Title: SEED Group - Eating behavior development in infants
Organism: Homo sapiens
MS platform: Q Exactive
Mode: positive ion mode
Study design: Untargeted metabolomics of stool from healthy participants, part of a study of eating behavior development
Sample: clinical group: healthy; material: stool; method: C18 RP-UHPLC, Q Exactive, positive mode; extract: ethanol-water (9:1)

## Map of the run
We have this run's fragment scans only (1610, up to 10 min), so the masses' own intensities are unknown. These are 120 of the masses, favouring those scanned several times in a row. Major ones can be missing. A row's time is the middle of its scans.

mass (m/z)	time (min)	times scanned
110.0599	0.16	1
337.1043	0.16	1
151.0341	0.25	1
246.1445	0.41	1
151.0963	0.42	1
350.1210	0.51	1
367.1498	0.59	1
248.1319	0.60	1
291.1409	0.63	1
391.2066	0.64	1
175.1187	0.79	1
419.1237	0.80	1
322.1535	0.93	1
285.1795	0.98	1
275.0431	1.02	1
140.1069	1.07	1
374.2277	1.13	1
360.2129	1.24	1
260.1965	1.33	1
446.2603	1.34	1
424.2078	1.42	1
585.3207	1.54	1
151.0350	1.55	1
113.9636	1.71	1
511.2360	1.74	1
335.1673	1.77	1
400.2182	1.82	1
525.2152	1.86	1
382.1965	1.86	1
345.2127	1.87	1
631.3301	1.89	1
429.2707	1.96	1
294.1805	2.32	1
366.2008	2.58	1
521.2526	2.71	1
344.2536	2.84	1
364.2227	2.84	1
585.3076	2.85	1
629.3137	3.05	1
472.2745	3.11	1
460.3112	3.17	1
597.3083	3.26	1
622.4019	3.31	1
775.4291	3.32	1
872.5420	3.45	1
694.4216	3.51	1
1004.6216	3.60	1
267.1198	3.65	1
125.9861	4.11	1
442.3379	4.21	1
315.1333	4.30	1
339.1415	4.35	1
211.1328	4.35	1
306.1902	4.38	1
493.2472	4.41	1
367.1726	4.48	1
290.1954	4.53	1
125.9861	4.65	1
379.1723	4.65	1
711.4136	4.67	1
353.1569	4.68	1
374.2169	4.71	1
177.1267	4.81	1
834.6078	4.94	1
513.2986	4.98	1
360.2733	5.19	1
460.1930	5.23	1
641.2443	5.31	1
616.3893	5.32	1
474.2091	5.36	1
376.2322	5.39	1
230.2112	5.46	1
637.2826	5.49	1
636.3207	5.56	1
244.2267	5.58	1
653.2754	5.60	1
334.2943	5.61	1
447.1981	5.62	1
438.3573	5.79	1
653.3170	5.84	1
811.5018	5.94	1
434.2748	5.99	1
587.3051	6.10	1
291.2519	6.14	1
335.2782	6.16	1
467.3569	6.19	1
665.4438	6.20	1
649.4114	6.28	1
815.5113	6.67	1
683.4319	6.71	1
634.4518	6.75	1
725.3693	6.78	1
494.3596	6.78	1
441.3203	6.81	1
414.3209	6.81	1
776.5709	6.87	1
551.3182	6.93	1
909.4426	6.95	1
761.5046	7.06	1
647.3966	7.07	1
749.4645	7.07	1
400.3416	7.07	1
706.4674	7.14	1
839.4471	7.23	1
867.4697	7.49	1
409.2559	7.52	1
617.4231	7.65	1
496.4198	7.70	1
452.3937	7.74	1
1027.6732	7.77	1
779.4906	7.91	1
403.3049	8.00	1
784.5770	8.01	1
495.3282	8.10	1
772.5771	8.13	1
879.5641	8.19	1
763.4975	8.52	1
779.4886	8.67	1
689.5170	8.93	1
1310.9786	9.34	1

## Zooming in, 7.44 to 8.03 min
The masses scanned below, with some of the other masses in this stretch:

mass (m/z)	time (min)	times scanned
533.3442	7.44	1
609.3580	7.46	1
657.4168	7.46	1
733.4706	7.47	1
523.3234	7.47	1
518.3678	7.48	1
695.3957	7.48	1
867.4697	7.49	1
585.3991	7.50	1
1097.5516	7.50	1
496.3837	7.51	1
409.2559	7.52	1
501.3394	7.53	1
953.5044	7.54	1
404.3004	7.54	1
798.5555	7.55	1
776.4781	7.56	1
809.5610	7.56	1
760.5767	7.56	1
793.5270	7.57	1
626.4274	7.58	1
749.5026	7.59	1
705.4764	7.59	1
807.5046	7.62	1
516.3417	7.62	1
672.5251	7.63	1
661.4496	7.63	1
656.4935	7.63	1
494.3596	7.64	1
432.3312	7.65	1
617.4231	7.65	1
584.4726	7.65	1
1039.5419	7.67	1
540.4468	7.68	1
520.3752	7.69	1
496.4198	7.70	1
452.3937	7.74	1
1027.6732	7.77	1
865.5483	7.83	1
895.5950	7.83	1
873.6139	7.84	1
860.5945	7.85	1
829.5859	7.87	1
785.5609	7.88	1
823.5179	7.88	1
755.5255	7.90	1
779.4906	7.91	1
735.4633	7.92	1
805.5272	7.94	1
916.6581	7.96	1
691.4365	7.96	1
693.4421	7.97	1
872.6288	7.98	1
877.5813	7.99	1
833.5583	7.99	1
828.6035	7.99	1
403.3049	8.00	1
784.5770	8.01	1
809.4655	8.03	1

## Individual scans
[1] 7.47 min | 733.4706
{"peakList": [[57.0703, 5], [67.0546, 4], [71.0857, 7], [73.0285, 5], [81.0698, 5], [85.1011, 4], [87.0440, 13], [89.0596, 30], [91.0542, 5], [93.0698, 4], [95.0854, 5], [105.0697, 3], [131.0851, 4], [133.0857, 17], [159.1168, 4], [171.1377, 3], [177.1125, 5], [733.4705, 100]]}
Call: Likely formula C36H70O13 ([M+Na]+, ion C36H70NaO13+). Another ion of the same compound would help confirm this. Confidence 0.73.
Annotated peaks:
  733.4705: precursor
  177.1125: C8H17O4+
  171.1377: C10H19O2+
  159.1168: C12H15+
  131.0851: C10H11+
  105.0697: C8H9+
  95.0854: C7H11+
  93.0698: C7H9+
  91.0542: C7H7+
  89.0596: C4H9O2+
  87.0440: C4H7O2+
  85.1011: C6H13+
  81.0698: C6H9+
  73.0285: C3H5O2+
  71.0857: C5H11+
  67.0546: C5H7+
  57.0703: C4H9+

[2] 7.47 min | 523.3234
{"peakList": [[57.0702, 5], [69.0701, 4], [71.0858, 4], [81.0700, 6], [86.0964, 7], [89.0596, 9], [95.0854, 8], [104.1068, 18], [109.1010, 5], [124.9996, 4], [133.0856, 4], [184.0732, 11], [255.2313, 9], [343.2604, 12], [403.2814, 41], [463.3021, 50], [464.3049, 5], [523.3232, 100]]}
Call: Precursor loses C2H4O2 to 463.3021, C6H12O6 to 343.2604. Fragments with one fitting formula: 109.1010 C8H13+, 104.1068 C5H14NO+, 95.0854 C7H11+, 89.0596 C4H9O2+, 86.0964 C5H12N+, 81.0700 C6H9+, 71.0858 C5H11+, 69.0701 C5H9+, 57.0702 C4H9+. Commonly read as 104.1068 (choline), 89.0596 (polyethylene glycol unit), though other structures fit.

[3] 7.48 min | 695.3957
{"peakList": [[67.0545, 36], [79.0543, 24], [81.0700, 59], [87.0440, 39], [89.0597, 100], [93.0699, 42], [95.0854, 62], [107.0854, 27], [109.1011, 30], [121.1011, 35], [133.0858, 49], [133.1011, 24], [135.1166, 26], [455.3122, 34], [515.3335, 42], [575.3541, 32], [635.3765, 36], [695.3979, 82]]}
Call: Precursor loses C2H4O2 to 635.3765, C6H12O6 to 515.3335. Fragments with one fitting formula: 135.1166 C10H15+, 121.1011 C9H13+, 109.1011 C8H13+, 107.0854 C8H11+, 95.0854 C7H11+, 93.0699 C7H9+, 89.0597 C4H9O2+, 87.0440 C4H7O2+, 81.0700 C6H9+, 79.0543 C6H7+, 67.0545 C5H7+. Commonly read as 89.0597 (polyethylene glycol unit), though other structures fit. Formula candidates: C32H59N2O14+ 0.46.

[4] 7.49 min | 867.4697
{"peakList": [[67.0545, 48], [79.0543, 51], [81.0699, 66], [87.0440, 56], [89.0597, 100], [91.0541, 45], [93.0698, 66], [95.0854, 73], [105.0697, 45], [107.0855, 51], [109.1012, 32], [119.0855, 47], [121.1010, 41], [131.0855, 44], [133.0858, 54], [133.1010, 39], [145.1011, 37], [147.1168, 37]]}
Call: Ion formula probably C43H72NaO16+. Another ion of the same compound would help confirm this. Confidence 0.72.
Annotated peaks:
  147.1168: C11H15+
  145.1011: C11H13+
  131.0855: C10H11+
  121.1010: C9H13+
  119.0855: C9H11+
  109.1012: C8H13+
  107.0855: C8H11+
  105.0697: C8H9+
  95.0854: C7H11+
  93.0698: C7H9+
  91.0541: C7H7+
  89.0597: C4H9O2+
  87.0440: C4H7O2+
  81.0699: C6H9+
  79.0543: C6H7+
  67.0545: C5H7+

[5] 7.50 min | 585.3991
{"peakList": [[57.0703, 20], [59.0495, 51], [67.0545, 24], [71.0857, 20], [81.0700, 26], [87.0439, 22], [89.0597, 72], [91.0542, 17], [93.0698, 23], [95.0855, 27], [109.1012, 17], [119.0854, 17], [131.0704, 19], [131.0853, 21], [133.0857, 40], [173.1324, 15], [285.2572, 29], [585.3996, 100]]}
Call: Fragments with one fitting formula: 173.1324 C13H17+, 131.0853 C10H11+, 131.0704 C6H11O3+, 119.0854 C9H11+, 109.1012 C8H13+, 95.0855 C7H11+, 93.0698 C7H9+, 91.0542 C7H7+, 89.0597 C4H9O2+, 87.0439 C4H7O2+, 81.0700 C6H9+, 71.0857 C5H11+, 67.0545 C5H7+, 59.0495 C3H7O+, 57.0703 C4H9+. Commonly read as 91.0542 (benzyl or tropylium), 89.0597 (polyethylene glycol unit), though other structures fit.

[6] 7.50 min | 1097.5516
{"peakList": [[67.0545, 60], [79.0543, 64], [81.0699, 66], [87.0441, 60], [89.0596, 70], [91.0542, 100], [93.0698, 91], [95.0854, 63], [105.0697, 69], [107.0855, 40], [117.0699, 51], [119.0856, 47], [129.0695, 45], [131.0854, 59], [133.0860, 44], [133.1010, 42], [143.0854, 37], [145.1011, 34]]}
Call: Fragments with one fitting formula: 145.1011 C11H13+, 143.0854 C11H11+, 131.0854 C10H11+, 129.0695 C10H9+, 119.0856 C9H11+, 117.0699 C9H9+, 107.0855 C8H11+, 105.0697 C8H9+, 95.0854 C7H11+, 93.0698 C7H9+, 91.0542 C7H7+, 89.0596 C4H9O2+, 87.0441 C4H7O2+, 81.0699 C6H9+, 79.0543 C6H7+, 67.0545 C5H7+. Commonly read as 91.0542 (benzyl or tropylium), 89.0596 (polyethylene glycol unit), though other structures fit.

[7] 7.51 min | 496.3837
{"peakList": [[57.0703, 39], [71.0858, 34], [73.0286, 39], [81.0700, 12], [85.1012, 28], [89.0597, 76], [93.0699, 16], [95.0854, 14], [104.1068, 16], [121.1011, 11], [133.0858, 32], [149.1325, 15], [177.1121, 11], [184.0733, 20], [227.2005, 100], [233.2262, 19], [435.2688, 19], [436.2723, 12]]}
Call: Ion formula probably C25H54NO8+. This spectrum alone may not be enough to confirm it. Confidence 0.63.
Annotated peaks:
  233.2262: C17H29+
  227.2005: C14H27O2+
  177.1121: C8H17O4+
  149.1325: C11H17+
  121.1011: C9H13+
  95.0854: C7H11+
  93.0699: C7H9+
  89.0597: C4H9O2+
  85.1012: C6H13+
  81.0700: C6H9+
  73.0286: C3H5O2+
  71.0858: C5H11+
  57.0703: C4H9+

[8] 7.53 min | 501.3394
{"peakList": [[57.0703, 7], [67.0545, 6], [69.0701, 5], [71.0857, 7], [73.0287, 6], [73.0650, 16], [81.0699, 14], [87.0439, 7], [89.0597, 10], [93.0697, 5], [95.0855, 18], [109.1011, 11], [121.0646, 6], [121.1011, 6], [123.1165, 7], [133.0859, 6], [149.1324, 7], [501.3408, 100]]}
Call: Ion formula probably C27H49O8+. Another ion of the same compound would help confirm this. Confidence 0.68.
Annotated peaks:
  501.3408: precursor
  149.1324: C11H17+
  123.1165: C9H15+
  121.1011: C9H13+
  121.0646: C8H9O+
  109.1011: C8H13+
  95.0855: C7H11+
  93.0697: C7H9+
  87.0439: C4H7O2+
  81.0699: C6H9+
  73.0650: C4H9O+
  73.0287: C3H5O2+
  71.0857: C5H11+
  69.0701: C5H9+
  67.0545: C5H7+
  57.0703: C4H9+

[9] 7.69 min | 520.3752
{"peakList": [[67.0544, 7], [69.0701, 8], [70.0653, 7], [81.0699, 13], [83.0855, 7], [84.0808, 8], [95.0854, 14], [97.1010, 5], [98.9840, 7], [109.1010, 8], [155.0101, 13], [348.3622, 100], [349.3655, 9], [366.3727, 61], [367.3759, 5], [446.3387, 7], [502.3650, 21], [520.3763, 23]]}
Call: Probably LPC O-19:2, C27H54NO6P, as [M+H]+. Confidence 0.75.
Annotated peaks:
  520.3763: precursor
  502.3650: C27H53NO5P+ (loss of H2O)
  446.3387: C24H49NO4P+ (loss of C3H6O2)
  366.3727: C24H48NO+ (loss of C3H7O5P)
  348.3622: C24H46N+ (loss of C3H9O6P)
  155.0101: C3H8O5P+
  109.1010: C8H13+
  98.9840: H4O4P+
  97.1010: C7H13+
  95.0854: C7H11+
  84.0808: C5H10N+
  83.0855: C6H11+
  81.0699: C6H9+
  70.0653: C4H8N+
  69.0701: C5H9+
  67.0544: C5H7+

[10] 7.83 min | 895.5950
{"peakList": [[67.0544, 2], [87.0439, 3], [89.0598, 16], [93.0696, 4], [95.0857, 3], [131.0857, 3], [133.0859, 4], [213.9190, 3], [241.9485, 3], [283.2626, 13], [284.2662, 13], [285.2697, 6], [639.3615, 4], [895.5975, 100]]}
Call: Tentatively CCCCCCCCCCCCCCCC(=O)OCCOCCOCCOCCOCCOCCOCCOCCOCCOCCOCCOCCOCCOCCO or a related isomer (C44H88O16, [M+Na]+). Another ion of the same compound would help confirm this. Confidence 0.58.
Annotated peaks:
  895.5975: precursor
  283.2626: C18H35O2+
  131.0857: C10H11+
  95.0857: C7H11+
  93.0696: C7H9+
  89.0598: C4H9O2+
  87.0439: C4H7O2+
  67.0544: C5H7+

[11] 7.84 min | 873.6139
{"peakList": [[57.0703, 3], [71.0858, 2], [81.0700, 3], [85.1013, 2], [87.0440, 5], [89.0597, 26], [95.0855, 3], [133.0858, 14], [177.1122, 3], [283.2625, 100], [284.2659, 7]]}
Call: Comes out with scan 10, and the two masses fit one molecule, C44H88O16, as [M+Na]+ there and [M+H]+ here. Tentatively CCCCCCCCCCCCCCCC(=O)OCCOCCOCCOCCOCCOCCOCCOCCOCCOCCOCCOCCOCCOCCO or a related isomer (C44H88O16, [M+H]+). Confidence 0.63.
Annotated peaks:
  283.2625: C18H35O2+
  89.0597: C4H9O2+
  87.0440: C4H7O2+

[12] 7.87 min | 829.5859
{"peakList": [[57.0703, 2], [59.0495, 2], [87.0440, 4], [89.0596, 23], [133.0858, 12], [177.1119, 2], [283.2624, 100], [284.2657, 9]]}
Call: Tentatively CCCCCCCCCCCCCCCC(=O)OCCOCCOCCOCCOCCOCCOCCOCCOCCOCCOCCOCCOCCO or a related isomer (C42H84O15, [M+H]+). Confidence 0.66.
Annotated peaks:
  283.2624: C18H35O2+
  89.0596: C4H9O2+
  87.0440: C4H7O2+

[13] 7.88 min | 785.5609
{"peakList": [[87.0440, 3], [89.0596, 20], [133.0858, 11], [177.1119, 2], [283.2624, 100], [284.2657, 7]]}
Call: [M+H]+ of C40H80O14; probably CCCCCCCCCCCCCCCC(=O)OCCOCCOCCOCCOCCOCCOCCOCCOCCOCCOCCOCCO or a near isomer. Confidence 0.72.
Annotated peaks:
  283.2624: C18H35O2+
  89.0596: C4H9O2+

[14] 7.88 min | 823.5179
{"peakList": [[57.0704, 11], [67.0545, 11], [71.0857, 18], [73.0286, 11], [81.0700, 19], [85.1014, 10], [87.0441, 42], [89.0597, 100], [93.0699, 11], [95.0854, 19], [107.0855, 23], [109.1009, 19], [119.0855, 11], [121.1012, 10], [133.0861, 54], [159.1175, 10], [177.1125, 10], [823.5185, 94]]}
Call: Elutes with scan 13, and the two masses fit one molecule, C40H80O14, as [M+H]+ there and [M+K]+ here. Tentatively CCCCCCCCCCCCCCCC(=O)OCCOCCOCCOCCOCCOCCOCCOCCOCCOCCOCCOCCO or a related isomer (C40H80O14, [M+K]+). Another ion of the same compound would help confirm this. Confidence 0.58.
Annotated peaks:
  823.5185: precursor
  177.1125: C8H17O4+
  159.1175: C12H15+
  121.1012: C9H13+
  119.0855: C9H11+
  109.1009: C8H13+
  107.0855: C8H11+
  95.0854: C7H11+
  93.0699: C7H9+
  89.0597: C4H9O2+
  87.0441: C4H7O2+
  85.1014: C6H13+
  81.0700: C6H9+
  73.0286: C3H5O2+
  71.0857: C5H11+
  67.0545: C5H7+
  57.0704: C4H9+

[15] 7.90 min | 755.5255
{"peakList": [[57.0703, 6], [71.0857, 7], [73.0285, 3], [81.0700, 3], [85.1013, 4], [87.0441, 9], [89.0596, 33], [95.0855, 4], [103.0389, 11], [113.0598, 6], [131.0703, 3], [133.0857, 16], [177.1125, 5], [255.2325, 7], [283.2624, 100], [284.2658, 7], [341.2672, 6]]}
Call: Fragments with one fitting formula: 113.0598 C6H9O2+, 103.0389 C4H7O3+, 89.0596 C4H9O2+, 87.0441 C4H7O2+, 71.0857 C5H11+, 57.0703 C4H9+. Commonly read as 89.0596 (polyethylene glycol unit), though other structures fit. Formula candidates: C37H75N2O13+ 0.27.

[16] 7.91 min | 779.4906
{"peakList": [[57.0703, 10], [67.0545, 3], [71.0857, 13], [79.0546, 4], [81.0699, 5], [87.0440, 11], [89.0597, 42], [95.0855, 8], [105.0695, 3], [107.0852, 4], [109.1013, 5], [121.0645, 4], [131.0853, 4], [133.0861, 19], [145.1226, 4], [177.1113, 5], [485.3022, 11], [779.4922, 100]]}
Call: Fragments with one fitting formula: 145.1226 C8H17O2+, 131.0853 C10H11+, 121.0645 C8H9O+, 109.1013 C8H13+, 107.0852 C8H11+, 105.0695 C8H9+, 95.0855 C7H11+, 89.0597 C4H9O2+, 87.0440 C4H7O2+, 81.0699 C6H9+, 79.0546 C6H7+, 71.0857 C5H11+, 67.0545 C5H7+, 57.0703 C4H9+. Commonly read as 89.0597 (polyethylene glycol unit), though other structures fit.

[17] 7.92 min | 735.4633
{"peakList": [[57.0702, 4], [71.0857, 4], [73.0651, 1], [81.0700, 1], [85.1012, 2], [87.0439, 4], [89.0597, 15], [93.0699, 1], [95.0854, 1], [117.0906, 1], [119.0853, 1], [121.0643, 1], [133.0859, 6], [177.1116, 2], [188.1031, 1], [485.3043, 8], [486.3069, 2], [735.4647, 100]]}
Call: Fragments with one fitting formula: 119.0853 C9H11+, 95.0854 C7H11+, 93.0699 C7H9+, 89.0597 C4H9O2+, 87.0439 C4H7O2+, 85.1012 C6H13+, 81.0700 C6H9+, 73.0651 C4H9O+, 71.0857 C5H11+, 57.0702 C4H9+. Commonly read as 89.0597 (polyethylene glycol unit), though other structures fit.

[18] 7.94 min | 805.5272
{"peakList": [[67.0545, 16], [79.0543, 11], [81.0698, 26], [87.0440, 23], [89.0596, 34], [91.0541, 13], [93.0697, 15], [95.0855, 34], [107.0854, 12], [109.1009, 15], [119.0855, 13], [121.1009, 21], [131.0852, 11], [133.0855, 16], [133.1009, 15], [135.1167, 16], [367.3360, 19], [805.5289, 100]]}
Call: Ion formula probably C40H78NaO14+. Another ion of the same compound would help confirm this. Confidence 0.59.
Annotated peaks:
  805.5289: precursor
  367.3360: C27H43+
  135.1167: C10H15+
  131.0852: C10H11+
  121.1009: C9H13+
  119.0855: C9H11+
  109.1009: C8H13+
  107.0854: C8H11+
  95.0855: C7H11+
  93.0697: C7H9+
  91.0541: C7H7+
  89.0596: C4H9O2+
  87.0440: C4H7O2+
  81.0698: C6H9+
  79.0543: C6H7+
  67.0545: C5H7+

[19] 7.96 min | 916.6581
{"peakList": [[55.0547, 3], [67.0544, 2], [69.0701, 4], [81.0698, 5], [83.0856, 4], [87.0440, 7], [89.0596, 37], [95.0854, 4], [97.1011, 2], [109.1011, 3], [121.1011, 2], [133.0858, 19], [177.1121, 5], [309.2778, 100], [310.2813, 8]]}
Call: [M+NH4]+ of C46H90O16; probably CCCCCCCCC=CCCCCCCCC(=O)OCCOCCOCCOCCOCCOCCOCCOCCOCCOCCOCCOCCOCCOCCO or a near isomer. Confidence 0.74.
Annotated peaks:
  309.2778: C20H37O2+
  177.1121: C8H17O4+
  95.0854: C7H11+
  89.0596: C4H9O2+
  87.0440: C4H7O2+
  81.0698: C6H9+
  69.0701: C5H9+

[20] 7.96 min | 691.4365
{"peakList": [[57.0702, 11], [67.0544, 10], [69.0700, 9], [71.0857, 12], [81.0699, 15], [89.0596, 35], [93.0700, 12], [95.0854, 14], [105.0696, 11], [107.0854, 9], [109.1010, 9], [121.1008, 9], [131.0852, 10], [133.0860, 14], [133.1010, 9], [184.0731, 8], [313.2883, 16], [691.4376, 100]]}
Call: Fragments with one fitting formula: 131.0852 C10H11+, 121.1008 C9H13+, 109.1010 C8H13+, 107.0854 C8H11+, 105.0696 C8H9+, 95.0854 C7H11+, 93.0700 C7H9+, 89.0596 C4H9O2+, 81.0699 C6H9+, 71.0857 C5H11+, 69.0700 C5H9+, 67.0544 C5H7+, 57.0702 C4H9+. Commonly read as 89.0596 (polyethylene glycol unit), though other structures fit. Formula candidates: C34H63N2O12+ 0.32.

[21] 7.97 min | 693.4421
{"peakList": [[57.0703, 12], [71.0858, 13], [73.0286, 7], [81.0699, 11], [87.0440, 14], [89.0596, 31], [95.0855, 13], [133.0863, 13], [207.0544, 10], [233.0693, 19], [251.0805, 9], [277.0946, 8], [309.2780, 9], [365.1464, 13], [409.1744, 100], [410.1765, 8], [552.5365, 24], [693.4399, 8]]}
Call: Fragments with one fitting formula: 95.0855 C7H11+, 89.0596 C4H9O2+, 87.0440 C4H7O2+, 81.0699 C6H9+, 73.0286 C3H5O2+, 71.0858 C5H11+, 57.0703 C4H9+. Commonly read as 89.0596 (polyethylene glycol unit), though other structures fit.

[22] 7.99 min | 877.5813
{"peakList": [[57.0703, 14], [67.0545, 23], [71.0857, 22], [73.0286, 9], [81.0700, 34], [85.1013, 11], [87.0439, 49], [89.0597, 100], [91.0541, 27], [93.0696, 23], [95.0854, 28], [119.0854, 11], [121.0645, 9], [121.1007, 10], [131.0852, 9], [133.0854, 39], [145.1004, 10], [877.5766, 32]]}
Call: Ion formula probably C44H86NaO15+. Another ion of the same compound would help confirm this. Confidence 0.51.
Annotated peaks:
  877.5766: precursor
  145.1004: C11H13+
  131.0852: C10H11+
  121.1007: C9H13+
  121.0645: C8H9O+
  119.0854: C9H11+
  95.0854: C7H11+
  93.0696: C7H9+
  91.0541: C7H7+
  89.0597: C4H9O2+
  87.0439: C4H7O2+
  85.1013: C6H13+
  81.0700: C6H9+
  73.0286: C3H5O2+
  71.0857: C5H11+
  67.0545: C5H7+
  57.0703: C4H9+

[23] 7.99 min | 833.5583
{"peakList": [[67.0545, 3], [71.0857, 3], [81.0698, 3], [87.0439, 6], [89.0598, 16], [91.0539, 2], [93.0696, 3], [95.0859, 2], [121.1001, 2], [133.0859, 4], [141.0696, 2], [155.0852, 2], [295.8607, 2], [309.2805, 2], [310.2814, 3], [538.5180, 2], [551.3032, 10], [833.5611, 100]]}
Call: Likely formula C42H82O14 ([M+Na]+, ion C42H82NaO14+). Another ion of the same compound would help confirm this. Confidence 0.70.
Annotated peaks:
  833.5611: precursor
  551.3032: C24H48NaO12+
  155.0852: C12H11+
  141.0696: C11H9+
  121.1001: C9H13+
  95.0859: C7H11+
  93.0696: C7H9+
  91.0539: C7H7+
  89.0598: C4H9O2+
  87.0439: C4H7O2+
  81.0698: C6H9+
  71.0857: C5H11+
  67.0545: C5H7+

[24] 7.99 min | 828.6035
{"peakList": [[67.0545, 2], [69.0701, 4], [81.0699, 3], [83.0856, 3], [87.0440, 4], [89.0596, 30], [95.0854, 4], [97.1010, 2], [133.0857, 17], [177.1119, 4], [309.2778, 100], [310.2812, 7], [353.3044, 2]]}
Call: Appears at about the same time as scan 23, and together they fit one molecule, C42H82O14, as [M+Na]+ there and [M+NH4]+ here. Tentatively CCCCCCCCC=CCCCCCCCC(=O)OCCOCCOCCOCCOCCOCCOCCOCCOCCOCCOCCOCCO or a related isomer (C42H82O14, [M+NH4]+). Confidence 0.69.
Annotated peaks:
  309.2778: C20H37O2+
  89.0596: C4H9O2+
  87.0440: C4H7O2+

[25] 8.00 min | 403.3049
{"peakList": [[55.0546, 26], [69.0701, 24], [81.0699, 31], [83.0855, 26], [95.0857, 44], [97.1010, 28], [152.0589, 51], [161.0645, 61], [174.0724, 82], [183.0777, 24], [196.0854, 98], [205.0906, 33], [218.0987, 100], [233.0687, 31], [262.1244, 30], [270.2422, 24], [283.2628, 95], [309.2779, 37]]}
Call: Ion formula probably C22H43O6+.

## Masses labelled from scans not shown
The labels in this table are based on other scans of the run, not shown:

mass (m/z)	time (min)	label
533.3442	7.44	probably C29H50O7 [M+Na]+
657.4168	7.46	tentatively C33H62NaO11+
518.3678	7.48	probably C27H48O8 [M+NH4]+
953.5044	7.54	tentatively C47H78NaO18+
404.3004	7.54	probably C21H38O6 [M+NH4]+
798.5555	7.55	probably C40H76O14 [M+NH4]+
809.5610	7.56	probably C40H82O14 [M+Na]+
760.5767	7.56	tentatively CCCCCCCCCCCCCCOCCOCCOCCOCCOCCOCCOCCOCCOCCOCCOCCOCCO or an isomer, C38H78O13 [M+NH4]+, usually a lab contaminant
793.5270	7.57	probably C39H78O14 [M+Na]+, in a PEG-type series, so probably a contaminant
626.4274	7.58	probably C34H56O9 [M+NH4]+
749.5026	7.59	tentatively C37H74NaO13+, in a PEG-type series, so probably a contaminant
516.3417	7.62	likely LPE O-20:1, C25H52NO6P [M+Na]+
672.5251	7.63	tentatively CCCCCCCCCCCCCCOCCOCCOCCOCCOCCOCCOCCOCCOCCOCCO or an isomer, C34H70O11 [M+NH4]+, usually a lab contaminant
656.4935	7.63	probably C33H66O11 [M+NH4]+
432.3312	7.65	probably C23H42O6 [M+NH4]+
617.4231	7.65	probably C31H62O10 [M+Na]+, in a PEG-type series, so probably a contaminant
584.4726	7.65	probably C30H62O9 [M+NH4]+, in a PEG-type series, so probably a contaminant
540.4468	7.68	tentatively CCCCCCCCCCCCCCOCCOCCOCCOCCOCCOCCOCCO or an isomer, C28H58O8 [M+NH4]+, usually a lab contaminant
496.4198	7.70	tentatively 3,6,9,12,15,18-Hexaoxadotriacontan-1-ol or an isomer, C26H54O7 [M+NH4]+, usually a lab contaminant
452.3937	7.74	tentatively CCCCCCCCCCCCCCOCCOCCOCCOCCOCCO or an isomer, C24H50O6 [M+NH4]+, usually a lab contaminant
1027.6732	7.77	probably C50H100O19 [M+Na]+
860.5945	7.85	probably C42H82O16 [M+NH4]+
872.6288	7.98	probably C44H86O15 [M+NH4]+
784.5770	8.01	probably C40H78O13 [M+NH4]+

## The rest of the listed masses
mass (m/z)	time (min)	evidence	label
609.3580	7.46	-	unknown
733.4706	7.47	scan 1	probably C36H70O13 [M+Na]+
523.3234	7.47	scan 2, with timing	probably [M+Na]+ of the molecule that gives 518.3678 (C27H48O8)
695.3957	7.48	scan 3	unknown
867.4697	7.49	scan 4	tentatively C43H72NaO16+
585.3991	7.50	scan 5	unknown
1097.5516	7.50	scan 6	unknown
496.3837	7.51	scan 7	tentatively C25H54NO8+
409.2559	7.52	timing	probably [M+Na]+ of the molecule that gives 404.3004 (C21H38O6)
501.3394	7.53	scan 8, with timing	probably [M+H]+ of the molecule that gives 518.3678 (C27H48O8)
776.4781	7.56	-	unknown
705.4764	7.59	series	likely a PEG-type polymer or detergent, one of a series 44.026 Da apart in neutral mass
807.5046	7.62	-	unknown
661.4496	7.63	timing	probably [M+Na]+ of the molecule that gives 656.4935 (C33H66O11)
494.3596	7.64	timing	probably [M+H]+ of the molecule that gives 516.3417 (likely LPE O-20:1)
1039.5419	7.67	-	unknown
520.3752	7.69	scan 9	likely LPC O-19:2, C27H54NO6P [M+H]+
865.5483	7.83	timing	probably [M+Na]+ of the molecule that gives 860.5945 (C42H82O16)
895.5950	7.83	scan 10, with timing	probably [M+Na]+ of the molecule that gives 873.6139 (C44H88O16), usually a lab contaminant
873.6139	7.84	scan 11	tentatively CCCCCCCCCCCCCCCC(=O)OCCOCCOCCOCCOCCOCCOCCOCCOCCOCCOCCOCCOCCOCCO or an isomer, C44H88O16 [M+H]+, usually a lab contaminant
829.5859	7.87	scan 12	tentatively CCCCCCCCCCCCCCCC(=O)OCCOCCOCCOCCOCCOCCOCCOCCOCCOCCOCCOCCOCCO or an isomer, C42H84O15 [M+H]+, usually a lab contaminant
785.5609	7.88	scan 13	likely CCCCCCCCCCCCCCCC(=O)OCCOCCOCCOCCOCCOCCOCCOCCOCCOCCOCCOCCO or an isomer, C40H80O14 [M+H]+, usually a lab contaminant
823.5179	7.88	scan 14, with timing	probably [M+K]+ of the molecule that gives 785.5609 (C40H80O14), usually a lab contaminant
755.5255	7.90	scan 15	unknown
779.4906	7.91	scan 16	unknown
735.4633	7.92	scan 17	unknown
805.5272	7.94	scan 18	tentatively C40H78NaO14+
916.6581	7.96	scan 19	likely CCCCCCCCC=CCCCCCCCC(=O)OCCOCCOCCOCCOCCOCCOCCOCCOCCOCCOCCOCCOCCOCCO or an isomer, C46H90O16 [M+NH4]+, usually a lab contaminant
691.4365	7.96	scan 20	unknown
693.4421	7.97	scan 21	unknown
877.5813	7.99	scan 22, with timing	probably [M+Na]+ of the molecule that gives 872.6288 (C44H86O15)
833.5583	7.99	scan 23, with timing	probably [M+Na]+ of the molecule that gives 828.6035 (C42H82O14), usually a lab contaminant
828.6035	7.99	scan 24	tentatively CCCCCCCCC=CCCCCCCCC(=O)OCCOCCOCCOCCOCCOCCOCCOCCOCCOCCOCCOCCO or an isomer, C42H82O14 [M+NH4]+, usually a lab contaminant
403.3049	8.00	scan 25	tentatively C22H43O6+
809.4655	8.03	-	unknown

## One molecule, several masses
- At 7.48 min, 3 masses probably come from one molecule, C27H48O8: 518.3678 [M+NH4]+, 501.3394 [M+H]+ and 523.3234 [M+Na]+.
- At 7.54 min, 2 masses probably come from one molecule, C21H38O6: 404.3004 [M+NH4]+ and 409.2559 [M+Na]+.
- At 7.62 min, 2 masses probably come from one molecule, likely LPE O-20:1 (C25H52NO6P): 516.3417 [M+Na]+ and 494.3596 [M+H]+.
- At 7.63 min, 2 masses probably come from one molecule, C33H66O11: 656.4935 [M+NH4]+ and 661.4496 [M+Na]+.
- At 7.84 min, 2 masses probably come from one molecule, tentatively CCCCCCCCCCCCCCCC(=O)OCCOCCOCCOCCOCCOCCOCCOCCOCCOCCOCCOCCOCCOCCO or an isomer (C44H88O16), usually a lab contaminant: 873.6139 [M+H]+ and 895.5950 [M+Na]+.
- At 7.85 min, 2 masses probably come from one molecule, C42H82O16: 860.5945 [M+NH4]+ and 865.5483 [M+Na]+.
- At 7.88 min, 2 masses probably come from one molecule, likely CCCCCCCCCCCCCCCC(=O)OCCOCCOCCOCCOCCOCCOCCOCCOCCOCCOCCOCCO or an isomer (C40H80O14), usually a lab contaminant: 785.5609 [M+H]+ and 823.5179 [M+K]+.
- At 7.98 min, 2 masses probably come from one molecule, C44H86O15: 872.6288 [M+NH4]+ and 877.5813 [M+Na]+.
- At 7.99 min, 2 masses probably come from one molecule, tentatively CCCCCCCCC=CCCCCCCCC(=O)OCCOCCOCCOCCOCCOCCOCCOCCOCCOCCOCCOCCO or an isomer (C42H82O14), usually a lab contaminant: 828.6035 [M+NH4]+ and 833.5583 [M+Na]+.